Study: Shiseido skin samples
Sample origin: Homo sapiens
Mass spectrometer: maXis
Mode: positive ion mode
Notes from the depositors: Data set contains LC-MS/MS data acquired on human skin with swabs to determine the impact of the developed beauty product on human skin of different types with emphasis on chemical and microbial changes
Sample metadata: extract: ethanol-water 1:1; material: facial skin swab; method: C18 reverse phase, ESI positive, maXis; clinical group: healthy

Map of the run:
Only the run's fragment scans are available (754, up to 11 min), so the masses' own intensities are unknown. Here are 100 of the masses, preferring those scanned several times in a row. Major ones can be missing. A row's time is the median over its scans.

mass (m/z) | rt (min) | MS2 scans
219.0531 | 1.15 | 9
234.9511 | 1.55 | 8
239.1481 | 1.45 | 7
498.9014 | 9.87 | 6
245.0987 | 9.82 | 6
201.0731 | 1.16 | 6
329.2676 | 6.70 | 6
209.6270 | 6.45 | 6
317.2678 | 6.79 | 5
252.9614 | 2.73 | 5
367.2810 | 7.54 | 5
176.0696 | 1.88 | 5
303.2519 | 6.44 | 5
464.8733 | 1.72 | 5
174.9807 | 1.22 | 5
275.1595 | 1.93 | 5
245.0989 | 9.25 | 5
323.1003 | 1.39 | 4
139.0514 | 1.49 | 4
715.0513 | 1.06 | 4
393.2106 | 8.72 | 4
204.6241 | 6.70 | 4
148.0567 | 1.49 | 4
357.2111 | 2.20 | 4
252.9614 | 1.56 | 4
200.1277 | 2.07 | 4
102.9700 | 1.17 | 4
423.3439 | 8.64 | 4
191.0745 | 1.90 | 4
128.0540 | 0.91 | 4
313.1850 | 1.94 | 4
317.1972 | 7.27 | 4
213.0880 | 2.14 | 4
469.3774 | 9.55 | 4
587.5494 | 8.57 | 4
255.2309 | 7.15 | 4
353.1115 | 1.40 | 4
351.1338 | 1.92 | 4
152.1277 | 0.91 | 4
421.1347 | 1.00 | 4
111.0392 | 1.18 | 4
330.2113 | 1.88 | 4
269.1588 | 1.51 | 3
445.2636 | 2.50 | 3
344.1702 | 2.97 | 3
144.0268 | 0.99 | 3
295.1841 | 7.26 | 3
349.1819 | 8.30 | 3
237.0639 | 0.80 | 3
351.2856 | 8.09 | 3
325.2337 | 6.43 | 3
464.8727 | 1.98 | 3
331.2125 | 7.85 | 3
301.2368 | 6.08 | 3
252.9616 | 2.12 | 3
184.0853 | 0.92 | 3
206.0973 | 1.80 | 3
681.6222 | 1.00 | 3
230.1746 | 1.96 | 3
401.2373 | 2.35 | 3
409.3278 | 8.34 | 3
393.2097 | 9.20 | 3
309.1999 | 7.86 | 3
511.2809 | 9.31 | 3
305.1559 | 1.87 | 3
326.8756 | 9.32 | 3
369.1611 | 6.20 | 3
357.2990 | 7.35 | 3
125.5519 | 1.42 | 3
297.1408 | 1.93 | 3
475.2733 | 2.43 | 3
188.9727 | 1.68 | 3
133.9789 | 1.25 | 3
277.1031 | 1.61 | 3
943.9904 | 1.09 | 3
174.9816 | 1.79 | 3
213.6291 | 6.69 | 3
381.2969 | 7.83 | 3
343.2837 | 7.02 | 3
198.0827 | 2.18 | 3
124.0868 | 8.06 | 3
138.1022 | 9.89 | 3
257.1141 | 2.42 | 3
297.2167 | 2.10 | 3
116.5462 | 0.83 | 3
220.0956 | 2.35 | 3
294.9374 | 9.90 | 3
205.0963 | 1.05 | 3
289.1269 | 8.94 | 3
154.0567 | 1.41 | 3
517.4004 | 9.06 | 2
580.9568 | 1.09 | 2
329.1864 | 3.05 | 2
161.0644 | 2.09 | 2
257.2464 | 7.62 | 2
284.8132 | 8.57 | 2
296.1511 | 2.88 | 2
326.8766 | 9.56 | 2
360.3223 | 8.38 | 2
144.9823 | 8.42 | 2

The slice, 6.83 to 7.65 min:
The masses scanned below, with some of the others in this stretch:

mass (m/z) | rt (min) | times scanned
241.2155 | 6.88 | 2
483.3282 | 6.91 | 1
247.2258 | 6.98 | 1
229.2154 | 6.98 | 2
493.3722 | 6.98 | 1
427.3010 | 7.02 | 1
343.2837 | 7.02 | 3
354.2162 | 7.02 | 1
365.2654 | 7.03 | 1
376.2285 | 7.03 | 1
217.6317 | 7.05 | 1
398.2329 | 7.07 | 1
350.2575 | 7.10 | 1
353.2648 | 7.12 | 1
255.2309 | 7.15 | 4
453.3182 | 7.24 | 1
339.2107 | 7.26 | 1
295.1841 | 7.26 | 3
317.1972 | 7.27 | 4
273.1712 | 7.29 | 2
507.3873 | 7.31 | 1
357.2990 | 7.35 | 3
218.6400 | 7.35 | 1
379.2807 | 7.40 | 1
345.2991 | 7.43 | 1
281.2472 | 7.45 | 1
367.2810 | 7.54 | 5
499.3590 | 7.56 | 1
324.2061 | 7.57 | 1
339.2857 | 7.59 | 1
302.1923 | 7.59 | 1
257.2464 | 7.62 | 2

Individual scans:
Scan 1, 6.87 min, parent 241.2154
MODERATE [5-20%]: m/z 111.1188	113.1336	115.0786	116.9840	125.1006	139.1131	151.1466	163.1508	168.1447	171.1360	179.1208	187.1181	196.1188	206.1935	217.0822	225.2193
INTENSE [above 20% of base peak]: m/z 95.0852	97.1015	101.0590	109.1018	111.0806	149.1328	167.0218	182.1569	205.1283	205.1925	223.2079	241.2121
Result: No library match. Formula: undetermined. Neutral losses: 2 H2O to 205.1925. By mass alone: 113.1336 C8H17+, 111.1188 C8H15+, 109.1018 C8H13+, 97.1015 C7H13+.

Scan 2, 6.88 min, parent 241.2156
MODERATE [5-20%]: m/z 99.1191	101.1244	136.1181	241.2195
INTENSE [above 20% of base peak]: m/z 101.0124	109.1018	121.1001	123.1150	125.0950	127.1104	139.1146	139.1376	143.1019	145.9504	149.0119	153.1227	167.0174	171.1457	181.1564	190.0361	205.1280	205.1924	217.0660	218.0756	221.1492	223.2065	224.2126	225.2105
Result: Composition C15H29O2+; not identified further. Some main peaks are unassigned, so the spectrum may be mixed.

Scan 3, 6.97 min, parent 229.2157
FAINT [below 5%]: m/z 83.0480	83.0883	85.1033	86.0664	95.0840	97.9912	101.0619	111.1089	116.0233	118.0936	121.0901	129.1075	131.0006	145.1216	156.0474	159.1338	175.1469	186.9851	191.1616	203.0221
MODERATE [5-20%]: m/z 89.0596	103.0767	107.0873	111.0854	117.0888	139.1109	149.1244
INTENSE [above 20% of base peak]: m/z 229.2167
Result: Ion C14H29O2+, likely [M+H]+ of C14H28O2; structure open.

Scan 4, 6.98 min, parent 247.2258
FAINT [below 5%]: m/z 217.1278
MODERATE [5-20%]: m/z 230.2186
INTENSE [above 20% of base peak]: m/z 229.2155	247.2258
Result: Tentative composition C14H31O3+. A better scan would help confirm this. Confidence 0.72.
Peaks:
- 247.2258 precursor
- 229.2155 C14H29O2+ (loss of H2O)

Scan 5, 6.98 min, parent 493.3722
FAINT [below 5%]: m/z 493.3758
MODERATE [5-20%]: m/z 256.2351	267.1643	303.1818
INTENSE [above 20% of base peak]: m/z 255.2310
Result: [M+H]+ of C26H52O8; a weak lead is CCCCCCCCCCCCCC(=O)OCCOCCOCCOCCOCCOCCO or something close to it. Confidence 0.64. Class: Fatty Acyls.
Peaks:
- 493.3758 precursor
- 255.2310 C16H31O2+

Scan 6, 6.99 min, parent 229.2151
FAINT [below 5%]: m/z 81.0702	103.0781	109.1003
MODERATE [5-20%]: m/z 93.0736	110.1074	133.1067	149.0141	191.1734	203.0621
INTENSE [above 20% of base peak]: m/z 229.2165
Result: Composition C14H29O2+; not identified further. A better scan would help confirm this.

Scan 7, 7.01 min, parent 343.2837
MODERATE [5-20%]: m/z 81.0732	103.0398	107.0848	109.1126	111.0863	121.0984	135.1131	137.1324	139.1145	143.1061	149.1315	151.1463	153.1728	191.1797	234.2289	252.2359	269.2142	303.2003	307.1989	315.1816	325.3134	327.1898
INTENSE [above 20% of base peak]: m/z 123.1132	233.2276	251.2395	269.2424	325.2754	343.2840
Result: Tentatively the lipid MG 17:1 (C20H38O4, [M+H]+). Confidence 0.75.
Peaks:
- 343.2840 precursor
- 325.2754 C20H37O3+ (loss of H2O)
- 269.2142 C16H29O3+ (loss of C4H10O)
- 251.2395 C17H31O+ (loss of C3H8O3)
- 233.2276 C17H29+
- 149.1315 C11H17+
- 143.1061 C8H15O2+
- 137.1324 C10H17+
- 107.0848 C8H11+
- 103.0398 C4H7O3+

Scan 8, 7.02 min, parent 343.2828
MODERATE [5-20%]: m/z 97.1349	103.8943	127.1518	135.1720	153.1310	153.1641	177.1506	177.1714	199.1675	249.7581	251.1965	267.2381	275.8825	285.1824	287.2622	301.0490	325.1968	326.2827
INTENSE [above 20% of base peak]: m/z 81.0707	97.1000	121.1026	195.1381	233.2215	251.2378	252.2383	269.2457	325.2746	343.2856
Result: Ion C20H39O4+, likely [M+H]+ of C20H38O4; structure open. Confidence 0.82.
Peaks:
- 343.2856 precursor
- 325.2746 C20H37O3+ (loss of H2O)
- 269.2457 C17H33O2+ (loss of C3H6O2)
- 251.2378 C17H31O+ (loss of C3H8O3)
- 199.1675 C12H23O2+ (loss of C8H16O2)
- 177.1506 C9H21O3+ (loss of C11H18O)
- 153.1641 C11H21+ (loss of C9H18O4)
- 121.1026 C9H13+
- 97.1000 C7H13+
- 81.0707 C6H9+

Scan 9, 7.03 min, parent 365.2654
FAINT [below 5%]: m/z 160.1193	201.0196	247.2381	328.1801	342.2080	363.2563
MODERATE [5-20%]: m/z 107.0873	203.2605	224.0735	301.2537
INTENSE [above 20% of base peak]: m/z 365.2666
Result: Comes out with scan 7, and together they fit one molecule, C20H38O4, as [M+H]+ there and [M+Na]+ here. So this ion is probably C20H38NaO4+.

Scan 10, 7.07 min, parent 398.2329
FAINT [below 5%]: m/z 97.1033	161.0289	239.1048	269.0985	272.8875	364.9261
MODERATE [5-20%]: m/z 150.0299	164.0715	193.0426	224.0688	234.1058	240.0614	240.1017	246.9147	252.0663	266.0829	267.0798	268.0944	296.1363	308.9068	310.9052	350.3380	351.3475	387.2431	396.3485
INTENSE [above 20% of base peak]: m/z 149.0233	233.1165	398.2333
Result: Likely Diethylamino hydroxybenzoyl hexyl benzoate, CCCCCCOC(=O)c1ccccc1C(=O)c1ccc(N(CC)CC)cc1O or a close isomer (C24H31NO4, [M+H]+). Confidence 0.89. Class: Benzene and substituted derivatives.
Peaks:
- 398.2333 precursor
- 268.0944 C16H14NO3+ (loss of C8H18O)
- 240.1017 C15H14NO2+ (loss of C9H18O2)
- 239.1048 C16H15O2+ (loss of C8H17NO2)
- 233.1165 C14H17O3+ (loss of C10H15NO)
- 224.0688 C14H10NO2+ (loss of C10H22O2)
- 164.0715 C9H10NO2+
- 149.0233 C8H5O3+
Ranked candidates for C24H31NO4 [M+H]+:
- Diethylamino hydroxybenzoyl hexyl benzoate, CCCCCCOC(=O)c1ccccc1C(=O)c1ccc(N(CC)CC)cc1O, p=0.35
- 2-[4-[ethyl(octyl)amino]-2-hydroxybenzoyl]benzoic acid, CCCCCCCCN(CC)c1ccc(C(=O)c2ccccc2C(=O)O)c(O)c1, p=0.07
- 2-[4-(dipentylamino)-2-hydroxybenzoyl]benzoic acid, CCCCCN(CCCCC)c1ccc(C(=O)c2ccccc2C(=O)O)c(O)c1, p=0.06
- other, p=0.52

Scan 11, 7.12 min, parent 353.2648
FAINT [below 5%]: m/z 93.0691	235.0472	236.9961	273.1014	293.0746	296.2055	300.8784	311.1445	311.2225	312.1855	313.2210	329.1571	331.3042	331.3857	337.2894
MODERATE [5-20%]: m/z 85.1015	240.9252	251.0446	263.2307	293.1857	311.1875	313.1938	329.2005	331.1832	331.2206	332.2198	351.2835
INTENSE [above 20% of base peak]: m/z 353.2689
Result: Tentative composition C19H38NaO4+. This ion alone may not settle the call.

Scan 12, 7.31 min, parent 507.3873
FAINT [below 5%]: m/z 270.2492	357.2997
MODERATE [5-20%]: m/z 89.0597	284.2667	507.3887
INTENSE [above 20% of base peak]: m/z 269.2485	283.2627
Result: Tentative composition C27H55O8+. Confidence 0.58.
Peaks:
- 357.2997 C21H41O4+ (loss of C6H14O4)
- 283.2627 C18H35O2+
- 269.2485 C17H33O2+
Ranked candidates for C27H54O8 [M+H]+:
- CCCCCCCCCCCCCCCC(=O)OCCOCC(O)COCCOCCOCCO (in silico), p=0.14
- other, p=0.86

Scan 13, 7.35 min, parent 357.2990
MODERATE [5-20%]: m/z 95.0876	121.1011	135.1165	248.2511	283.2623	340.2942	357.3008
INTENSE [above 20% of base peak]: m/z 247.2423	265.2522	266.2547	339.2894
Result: Tentative: MG 18:1 (C21H40O4, [M+H]+).
Peaks:
- 357.3008 precursor
- 339.2894 C21H39O3+ (loss of H2O)
- 283.2623 C18H35O2+ (loss of C3H6O2)
- 265.2522 C18H33O+ (loss of C3H8O3)
- 247.2423 C18H31+
- 135.1165 C10H15+
- 121.1011 C9H13+

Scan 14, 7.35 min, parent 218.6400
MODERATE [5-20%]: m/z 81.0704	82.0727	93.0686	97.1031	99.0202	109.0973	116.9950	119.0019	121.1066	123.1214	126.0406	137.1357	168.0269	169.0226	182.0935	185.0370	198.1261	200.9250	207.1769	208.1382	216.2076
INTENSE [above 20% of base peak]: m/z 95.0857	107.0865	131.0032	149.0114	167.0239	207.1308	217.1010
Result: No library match. Formula: undetermined.

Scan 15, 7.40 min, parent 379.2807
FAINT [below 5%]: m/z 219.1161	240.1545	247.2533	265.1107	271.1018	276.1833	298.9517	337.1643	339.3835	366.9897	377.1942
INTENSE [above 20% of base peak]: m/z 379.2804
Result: Elutes with scan 13, and the two masses fit one molecule, C21H40O4, as [M+H]+ there and [M+Na]+ here. So this ion is probably C21H40NaO4+.

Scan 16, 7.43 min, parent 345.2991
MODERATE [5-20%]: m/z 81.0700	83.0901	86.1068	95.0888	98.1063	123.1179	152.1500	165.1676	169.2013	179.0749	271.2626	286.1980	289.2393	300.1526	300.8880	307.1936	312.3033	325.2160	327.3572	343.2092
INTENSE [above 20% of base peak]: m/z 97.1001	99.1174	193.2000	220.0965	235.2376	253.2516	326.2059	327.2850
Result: Tentative composition C20H41O4+. Some main peaks are unassigned, so the spectrum may be mixed.

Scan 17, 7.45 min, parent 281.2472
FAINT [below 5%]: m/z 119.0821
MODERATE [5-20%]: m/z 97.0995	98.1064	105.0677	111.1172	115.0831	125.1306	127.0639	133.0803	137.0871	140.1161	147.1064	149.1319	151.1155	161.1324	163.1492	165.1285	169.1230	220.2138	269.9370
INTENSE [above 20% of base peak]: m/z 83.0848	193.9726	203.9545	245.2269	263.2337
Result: Composition C18H33O2+; not identified further.

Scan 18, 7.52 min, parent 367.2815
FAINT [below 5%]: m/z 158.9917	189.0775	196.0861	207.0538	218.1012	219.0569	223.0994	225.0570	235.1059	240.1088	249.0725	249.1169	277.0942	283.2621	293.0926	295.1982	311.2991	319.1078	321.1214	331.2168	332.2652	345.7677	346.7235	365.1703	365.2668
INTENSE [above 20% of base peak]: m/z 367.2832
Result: Tentative composition C20H40NaO4+. This ion alone may not settle the call.

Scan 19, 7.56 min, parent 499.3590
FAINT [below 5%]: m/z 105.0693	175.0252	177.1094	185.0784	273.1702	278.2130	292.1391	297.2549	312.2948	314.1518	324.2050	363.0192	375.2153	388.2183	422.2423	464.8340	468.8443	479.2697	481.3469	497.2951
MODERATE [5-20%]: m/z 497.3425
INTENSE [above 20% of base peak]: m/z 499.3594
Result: Tentative composition C26H52NaO7+. This ion alone may not settle the call.

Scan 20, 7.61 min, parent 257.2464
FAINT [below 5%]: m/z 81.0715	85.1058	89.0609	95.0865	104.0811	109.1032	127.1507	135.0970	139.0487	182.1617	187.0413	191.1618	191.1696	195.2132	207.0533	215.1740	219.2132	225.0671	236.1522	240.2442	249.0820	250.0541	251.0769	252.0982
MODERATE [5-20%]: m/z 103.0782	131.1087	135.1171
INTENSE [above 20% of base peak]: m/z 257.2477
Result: Tentative composition C16H33O2+.

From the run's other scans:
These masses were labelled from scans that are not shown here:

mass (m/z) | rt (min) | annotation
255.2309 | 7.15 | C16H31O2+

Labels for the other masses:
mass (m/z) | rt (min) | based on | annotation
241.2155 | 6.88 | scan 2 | probably C15H29O2+ (the spectrum may be mixed)
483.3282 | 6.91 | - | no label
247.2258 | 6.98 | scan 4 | tentatively C14H31O3+
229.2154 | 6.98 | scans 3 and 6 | probably C14H28O2 [M+H]+
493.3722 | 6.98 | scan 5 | tentatively CCCCCCCCCCCCCC(=O)OCCOCCOCCOCCOCCOCCO or an isomer, C26H52O8 [M+H]+, usually a lab contaminant
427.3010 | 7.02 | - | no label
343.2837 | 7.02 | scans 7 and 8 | tentatively MG 17:1, C20H38O4 [M+H]+
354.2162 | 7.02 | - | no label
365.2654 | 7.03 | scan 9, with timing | probably [M+Na]+ of the molecule that gives 343.2837 (tentatively MG 17:1)
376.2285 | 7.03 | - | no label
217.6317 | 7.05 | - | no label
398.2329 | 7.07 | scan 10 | likely Diethylamino hydroxybenzoyl hexyl benzoate or an isomer, C24H31NO4 [M+H]+
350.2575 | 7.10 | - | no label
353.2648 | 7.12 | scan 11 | tentatively C19H38NaO4+
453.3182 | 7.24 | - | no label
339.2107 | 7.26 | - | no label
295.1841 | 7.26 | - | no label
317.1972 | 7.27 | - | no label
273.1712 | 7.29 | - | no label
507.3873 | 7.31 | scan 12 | tentatively C27H55O8+
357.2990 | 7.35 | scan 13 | tentatively MG 18:1 or an isomer, C21H40O4 [M+H]+
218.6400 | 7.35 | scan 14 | no label
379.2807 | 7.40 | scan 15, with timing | probably [M+Na]+ of the molecule that gives 357.2990 (tentatively MG 18:1 or an isomer)
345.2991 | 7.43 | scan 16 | tentatively C20H41O4+ (the spectrum may be mixed)
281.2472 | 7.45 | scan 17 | probably C18H33O2+
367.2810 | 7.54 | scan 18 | tentatively C20H40NaO4+
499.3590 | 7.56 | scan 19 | tentatively C26H52NaO7+
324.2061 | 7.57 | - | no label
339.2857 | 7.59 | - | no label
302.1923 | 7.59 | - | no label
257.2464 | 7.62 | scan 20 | tentatively C16H33O2+

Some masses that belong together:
- At 7.02 min, 2 masses probably come from one molecule, tentatively MG 17:1 (C20H38O4): 343.2837 [M+H]+ and 365.2654 [M+Na]+.
- At 7.35 min, 2 masses probably come from one molecule, tentatively MG 18:1 or an isomer (C21H40O4): 357.2990 [M+H]+ and 379.2807 [M+Na]+.